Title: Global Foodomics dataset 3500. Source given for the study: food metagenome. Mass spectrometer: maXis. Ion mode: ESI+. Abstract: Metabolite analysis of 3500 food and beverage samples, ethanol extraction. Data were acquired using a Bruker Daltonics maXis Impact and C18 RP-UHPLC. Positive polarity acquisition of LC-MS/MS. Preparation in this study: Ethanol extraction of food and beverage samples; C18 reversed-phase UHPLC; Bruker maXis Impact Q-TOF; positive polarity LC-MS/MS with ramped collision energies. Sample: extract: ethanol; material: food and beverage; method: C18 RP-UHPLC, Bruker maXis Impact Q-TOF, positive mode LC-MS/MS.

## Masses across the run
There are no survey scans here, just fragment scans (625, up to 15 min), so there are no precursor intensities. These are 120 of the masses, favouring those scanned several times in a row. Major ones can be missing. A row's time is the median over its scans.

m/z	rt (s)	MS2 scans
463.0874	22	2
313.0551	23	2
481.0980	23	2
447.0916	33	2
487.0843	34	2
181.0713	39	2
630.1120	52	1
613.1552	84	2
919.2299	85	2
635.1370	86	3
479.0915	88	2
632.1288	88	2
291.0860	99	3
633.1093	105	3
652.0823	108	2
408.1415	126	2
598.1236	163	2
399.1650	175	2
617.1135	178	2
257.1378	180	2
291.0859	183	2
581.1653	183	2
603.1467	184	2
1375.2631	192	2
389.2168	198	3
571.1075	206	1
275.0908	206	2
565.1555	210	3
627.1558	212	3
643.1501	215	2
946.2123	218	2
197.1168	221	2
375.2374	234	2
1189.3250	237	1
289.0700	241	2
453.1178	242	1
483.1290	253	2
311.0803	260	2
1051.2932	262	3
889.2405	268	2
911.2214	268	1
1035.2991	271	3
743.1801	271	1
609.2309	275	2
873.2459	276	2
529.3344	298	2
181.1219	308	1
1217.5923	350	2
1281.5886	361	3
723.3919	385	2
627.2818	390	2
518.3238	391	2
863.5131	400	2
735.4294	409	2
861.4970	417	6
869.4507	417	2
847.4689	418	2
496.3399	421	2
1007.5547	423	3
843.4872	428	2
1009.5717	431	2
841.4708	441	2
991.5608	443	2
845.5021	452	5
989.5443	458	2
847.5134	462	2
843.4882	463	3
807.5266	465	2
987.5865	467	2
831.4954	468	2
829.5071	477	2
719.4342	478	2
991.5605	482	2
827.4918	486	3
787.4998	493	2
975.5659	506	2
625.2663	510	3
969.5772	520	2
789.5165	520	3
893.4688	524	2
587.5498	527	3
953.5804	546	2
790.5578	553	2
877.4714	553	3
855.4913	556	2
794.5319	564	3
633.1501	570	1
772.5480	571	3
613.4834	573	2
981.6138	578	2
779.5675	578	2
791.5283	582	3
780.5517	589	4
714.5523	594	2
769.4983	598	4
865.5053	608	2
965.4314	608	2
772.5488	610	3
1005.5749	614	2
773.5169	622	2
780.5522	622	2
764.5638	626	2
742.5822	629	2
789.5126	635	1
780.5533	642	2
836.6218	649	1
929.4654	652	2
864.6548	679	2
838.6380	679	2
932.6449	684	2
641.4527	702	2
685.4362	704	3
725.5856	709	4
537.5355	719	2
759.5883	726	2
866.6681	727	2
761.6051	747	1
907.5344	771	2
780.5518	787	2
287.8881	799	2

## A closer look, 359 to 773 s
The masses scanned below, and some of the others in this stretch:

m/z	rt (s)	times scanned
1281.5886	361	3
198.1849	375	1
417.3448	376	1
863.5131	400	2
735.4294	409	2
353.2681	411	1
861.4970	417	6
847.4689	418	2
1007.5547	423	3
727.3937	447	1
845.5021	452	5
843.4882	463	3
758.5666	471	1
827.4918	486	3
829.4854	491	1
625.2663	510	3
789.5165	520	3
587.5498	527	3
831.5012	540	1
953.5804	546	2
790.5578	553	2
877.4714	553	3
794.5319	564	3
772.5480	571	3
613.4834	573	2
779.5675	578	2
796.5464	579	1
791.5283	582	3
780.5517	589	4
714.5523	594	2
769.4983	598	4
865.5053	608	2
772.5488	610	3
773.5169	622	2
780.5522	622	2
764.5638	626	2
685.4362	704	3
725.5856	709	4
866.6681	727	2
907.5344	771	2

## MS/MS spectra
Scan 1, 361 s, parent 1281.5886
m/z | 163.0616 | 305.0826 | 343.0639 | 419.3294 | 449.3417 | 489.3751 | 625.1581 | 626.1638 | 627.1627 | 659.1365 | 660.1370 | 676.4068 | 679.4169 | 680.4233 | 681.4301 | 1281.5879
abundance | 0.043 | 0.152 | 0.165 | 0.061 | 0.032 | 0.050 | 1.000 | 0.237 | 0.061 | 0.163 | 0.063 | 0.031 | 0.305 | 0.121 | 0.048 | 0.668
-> Tentative composition C61H94NaO27+. Some main peaks are unassigned, so the spectrum may be mixed.

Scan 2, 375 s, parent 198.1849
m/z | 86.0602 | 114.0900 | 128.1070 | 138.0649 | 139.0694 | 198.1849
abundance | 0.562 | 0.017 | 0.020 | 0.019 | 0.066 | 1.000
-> C12H24NO+; most likely C12H23NO as [M+H]+. No structure assigned.
Annotated peaks:
- 86.0602 = C4H8NO+ loss of C8H16
- 198.1849 = C12H24NO+ precursor
Chance of each structure for C12H23NO [M+H]+:
- N-Octyl-2-pyrrolidone, CCCCCCCCN1CCCC1=O: 0.11
- not listed: 0.89

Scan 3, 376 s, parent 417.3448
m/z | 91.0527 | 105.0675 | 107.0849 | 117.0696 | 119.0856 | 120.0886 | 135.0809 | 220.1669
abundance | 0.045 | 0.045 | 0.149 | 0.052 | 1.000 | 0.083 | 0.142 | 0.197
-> Small ions: 135.0809 C9H11O+, 119.0856 C9H11+, 117.0696 C9H9+, 107.0849 C8H11+. Tentative formulas, best first: C26H45N2O2+ 0.27.

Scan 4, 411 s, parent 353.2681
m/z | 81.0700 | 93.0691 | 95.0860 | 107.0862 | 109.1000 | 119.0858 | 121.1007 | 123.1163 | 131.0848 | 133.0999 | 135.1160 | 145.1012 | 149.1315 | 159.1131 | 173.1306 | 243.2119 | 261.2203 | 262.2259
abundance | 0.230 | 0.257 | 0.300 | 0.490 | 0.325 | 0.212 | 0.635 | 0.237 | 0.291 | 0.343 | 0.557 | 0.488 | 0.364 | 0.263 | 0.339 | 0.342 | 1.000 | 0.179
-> The ion is C21H37O4+. Class: Fatty Acyls.
Annotated peaks:
- 81.0700 = C6H9+
- 93.0691 = C7H9+
- 95.0860 = C7H11+
- 109.1000 = C8H13+
- 119.0858 = C9H11+
- 121.1007 = C9H13+
- 123.1163 = C9H15+
- 131.0848 = C10H11+
- 133.0999 = C10H13+
- 135.1160 = C10H15+
- 145.1012 = C11H13+
- 149.1315 = C11H17+
- 261.2203 = C18H29O+ loss of C3H8O3

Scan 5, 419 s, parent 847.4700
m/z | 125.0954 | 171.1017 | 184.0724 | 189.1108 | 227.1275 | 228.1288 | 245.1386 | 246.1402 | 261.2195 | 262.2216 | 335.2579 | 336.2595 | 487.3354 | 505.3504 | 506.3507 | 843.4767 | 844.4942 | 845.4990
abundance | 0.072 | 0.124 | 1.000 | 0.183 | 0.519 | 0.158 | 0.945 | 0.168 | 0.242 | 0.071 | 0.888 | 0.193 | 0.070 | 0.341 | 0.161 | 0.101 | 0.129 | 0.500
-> Small ions: 171.1017 C9H15O3+.

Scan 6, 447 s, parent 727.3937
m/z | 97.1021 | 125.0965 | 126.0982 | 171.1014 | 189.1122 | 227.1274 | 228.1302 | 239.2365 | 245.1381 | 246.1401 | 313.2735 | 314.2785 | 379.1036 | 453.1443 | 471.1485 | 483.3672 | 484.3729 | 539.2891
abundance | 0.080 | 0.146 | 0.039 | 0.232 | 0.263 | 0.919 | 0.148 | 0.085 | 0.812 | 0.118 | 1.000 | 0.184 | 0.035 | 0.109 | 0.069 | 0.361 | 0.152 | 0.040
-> Tentatively the lipid SQDG 25:1;O2 (C34H62O14S, [M+H]+).
Annotated peaks:
- 125.0965 = C8H13O+
- 171.1014 = C9H15O3+
- 189.1122 = C9H17O4+
- 227.1274 = C12H19O4+
- 239.2365 = C16H31O+
- 245.1381 = C12H21O5+
- 313.2735 = C19H37O3+
- 483.3672 = C28H51O6+
- 539.2891 = C25H47O10S+ loss of C9H16O4

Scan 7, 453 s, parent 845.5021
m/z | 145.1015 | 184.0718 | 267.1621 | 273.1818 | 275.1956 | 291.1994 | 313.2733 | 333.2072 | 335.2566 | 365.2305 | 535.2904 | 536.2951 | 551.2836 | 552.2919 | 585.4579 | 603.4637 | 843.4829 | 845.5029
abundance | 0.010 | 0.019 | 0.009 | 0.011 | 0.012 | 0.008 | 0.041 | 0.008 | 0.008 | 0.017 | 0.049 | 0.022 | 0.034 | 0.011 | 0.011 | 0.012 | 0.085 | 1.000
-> Small ions: 145.1015 C11H13+.

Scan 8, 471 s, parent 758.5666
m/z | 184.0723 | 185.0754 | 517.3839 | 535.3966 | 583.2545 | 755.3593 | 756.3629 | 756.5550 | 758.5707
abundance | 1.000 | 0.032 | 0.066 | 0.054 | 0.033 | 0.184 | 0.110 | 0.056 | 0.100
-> PC 34:2, C42H80NO8P, [M+H]+; phosphatidylcholine by its class-specific fragments. Only the total of carbons and double bonds is known.
Annotated peaks:
- 184.0723 = C5H15NO4P+
- 758.5707 = C42H81NO8P+ precursor

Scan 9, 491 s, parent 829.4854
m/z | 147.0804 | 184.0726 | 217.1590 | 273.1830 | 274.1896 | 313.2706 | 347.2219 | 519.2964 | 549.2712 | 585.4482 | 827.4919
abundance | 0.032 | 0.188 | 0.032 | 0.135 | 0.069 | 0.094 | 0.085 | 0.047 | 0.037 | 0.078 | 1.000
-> Tentative composition C41H75NaO13P+. This scan alone may not settle the call.

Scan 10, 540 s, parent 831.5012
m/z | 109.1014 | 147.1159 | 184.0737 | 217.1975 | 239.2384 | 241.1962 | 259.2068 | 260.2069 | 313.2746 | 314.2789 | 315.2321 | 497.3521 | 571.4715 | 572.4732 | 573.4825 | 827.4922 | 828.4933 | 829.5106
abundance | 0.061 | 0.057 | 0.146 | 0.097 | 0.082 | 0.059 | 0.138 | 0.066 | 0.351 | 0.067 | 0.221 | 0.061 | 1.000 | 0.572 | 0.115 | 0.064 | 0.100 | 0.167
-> C43H76O13P+; most likely C43H75O13P as [M+H]+. No structure assigned. Class: Glycerophospholipids.
Annotated peaks:
- 109.1014 = C8H13+
- 147.1159 = C11H15+
- 313.2746 = C19H37O3+
- 315.2321 = C21H31O2+
- 571.4715 = C37H63O4+
- 573.4825 = C37H65O4+

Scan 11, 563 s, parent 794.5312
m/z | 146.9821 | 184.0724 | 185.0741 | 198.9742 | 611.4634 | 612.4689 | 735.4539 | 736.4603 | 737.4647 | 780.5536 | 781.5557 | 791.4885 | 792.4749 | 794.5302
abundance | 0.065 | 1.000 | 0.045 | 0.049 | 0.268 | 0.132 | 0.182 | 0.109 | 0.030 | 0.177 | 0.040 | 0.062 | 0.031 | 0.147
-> Tentative composition C42H78NNaO9P+. This ion alone may not settle the call.
Annotated peaks:
- 146.9821 = C2H5NaO4P+
- 735.4539 = C39H69NaO9P+ loss of C3H9N
- 736.4603 = C39H70NaO9P+•
- 794.5302 = C42H78NNaO9P+ precursor

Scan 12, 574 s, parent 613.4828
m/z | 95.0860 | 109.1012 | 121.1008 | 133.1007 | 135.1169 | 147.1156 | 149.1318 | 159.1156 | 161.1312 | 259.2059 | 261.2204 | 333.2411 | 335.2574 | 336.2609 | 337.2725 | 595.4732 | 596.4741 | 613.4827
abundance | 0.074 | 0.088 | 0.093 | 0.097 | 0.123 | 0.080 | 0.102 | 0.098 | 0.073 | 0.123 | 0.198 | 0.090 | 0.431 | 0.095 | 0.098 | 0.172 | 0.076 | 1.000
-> The ion is C39H65O5+. Class: Glycerolipids.
Annotated peaks:
- 95.0860 = C7H11+
- 109.1012 = C8H13+
- 121.1008 = C9H13+
- 133.1007 = C10H13+
- 135.1169 = C10H15+
- 147.1156 = C11H15+
- 149.1318 = C11H17+
- 159.1156 = C12H15+
- 161.1312 = C12H17+
- 259.2059 = C18H27O+
- 261.2204 = C18H29O+
- 333.2411 = C21H33O3+
- 335.2574 = C21H35O3+
- 337.2725 = C21H37O3+
- 595.4732 = C39H63O4+ loss of H2O
- 613.4827 = C39H65O5+ precursor

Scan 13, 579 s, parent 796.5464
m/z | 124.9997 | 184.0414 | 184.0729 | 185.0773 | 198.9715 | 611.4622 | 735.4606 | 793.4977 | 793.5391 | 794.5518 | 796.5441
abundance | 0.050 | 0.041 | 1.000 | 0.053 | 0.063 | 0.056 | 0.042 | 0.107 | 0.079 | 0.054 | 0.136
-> Probably PC 36:5;O, C44H78NO9P, as [M+H]+. This scan alone may not settle the call.
Annotated peaks:
- 124.9997 = C2H6O4P+
- 184.0729 = C5H15NO4P+
- 796.5441 = C44H79NO9P+ precursor

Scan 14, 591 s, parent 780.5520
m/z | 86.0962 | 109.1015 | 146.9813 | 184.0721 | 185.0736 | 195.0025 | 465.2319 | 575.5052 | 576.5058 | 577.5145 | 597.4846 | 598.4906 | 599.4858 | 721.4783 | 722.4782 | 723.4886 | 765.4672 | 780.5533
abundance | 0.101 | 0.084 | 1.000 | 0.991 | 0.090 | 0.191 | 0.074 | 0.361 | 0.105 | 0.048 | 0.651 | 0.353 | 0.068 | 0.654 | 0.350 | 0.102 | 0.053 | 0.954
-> The ion is C42H80NNaO8P+.
Annotated peaks:
- 86.0962 = C5H12N+
- 109.1015 = C8H13+
- 146.9813 = C2H5NaO4P+
- 195.0025 = C3H9NaO6P+
- 721.4783 = C39H71NaO8P+ loss of C3H9N
- 723.4886 = C39H73NaO8P+ loss of C3H7N
- 780.5533 = C42H80NNaO8P+ precursor

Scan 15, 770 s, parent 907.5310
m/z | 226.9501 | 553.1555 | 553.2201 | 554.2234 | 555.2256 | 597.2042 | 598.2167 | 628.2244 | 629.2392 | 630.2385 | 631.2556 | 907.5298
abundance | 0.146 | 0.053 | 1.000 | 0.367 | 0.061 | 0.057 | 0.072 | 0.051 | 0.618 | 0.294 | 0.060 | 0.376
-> Tentative composition C55H72N4NaO6+.
Annotated peaks:
- 598.2167 = C36H33NNaO6+
- 631.2556 = C37H35N4O6+
- 907.5298 = C55H72N4NaO6+ precursor
Chance of each structure for C55H72N4O6 [M+Na]+:
- Pheophytin-b, C=Cc1c(C)c2cc3nc(c4c5[nH]c(cc6nc(cc1[nH]2)C(C=O)=C6CC)c(C)c5C(=O)C4C(=O)OC)C(CCC(=O)OCC=C(C)CCCC(C)CCCC(C)CCCC(C)C)C3C: 0.12
- not listed: 0.88

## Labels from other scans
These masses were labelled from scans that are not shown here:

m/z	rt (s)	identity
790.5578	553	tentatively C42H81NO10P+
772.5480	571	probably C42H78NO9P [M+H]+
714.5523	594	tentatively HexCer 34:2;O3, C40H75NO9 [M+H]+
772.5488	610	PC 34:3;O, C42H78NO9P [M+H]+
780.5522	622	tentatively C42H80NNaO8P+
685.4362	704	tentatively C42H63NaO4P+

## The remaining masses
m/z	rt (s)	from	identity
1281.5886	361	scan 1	tentatively C61H94NaO27+ (the spectrum may be mixed)
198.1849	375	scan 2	probably C12H23NO [M+H]+
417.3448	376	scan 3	no label
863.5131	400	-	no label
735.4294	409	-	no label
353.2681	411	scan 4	C21H37O4+
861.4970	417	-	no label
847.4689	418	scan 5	no label
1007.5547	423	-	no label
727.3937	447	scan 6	tentatively SQDG 25:1;O2, C34H62O14S [M+H]+
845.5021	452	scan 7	no label
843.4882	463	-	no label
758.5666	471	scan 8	PC 34:2, C42H80NO8P [M+H]+
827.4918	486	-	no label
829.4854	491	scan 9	tentatively C41H75NaO13P+
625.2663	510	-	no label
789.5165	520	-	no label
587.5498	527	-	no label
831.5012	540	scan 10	probably C43H75O13P [M+H]+
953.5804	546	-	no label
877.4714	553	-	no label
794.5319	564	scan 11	tentatively C42H78NNaO9P+
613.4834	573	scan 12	C39H65O5+
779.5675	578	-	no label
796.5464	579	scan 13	likely PC 36:5;O, C44H78NO9P [M+H]+
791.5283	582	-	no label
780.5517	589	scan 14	C42H80NNaO8P+
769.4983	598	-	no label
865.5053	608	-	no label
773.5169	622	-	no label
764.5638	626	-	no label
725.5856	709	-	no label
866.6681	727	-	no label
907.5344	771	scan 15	tentatively C55H72N4NaO6+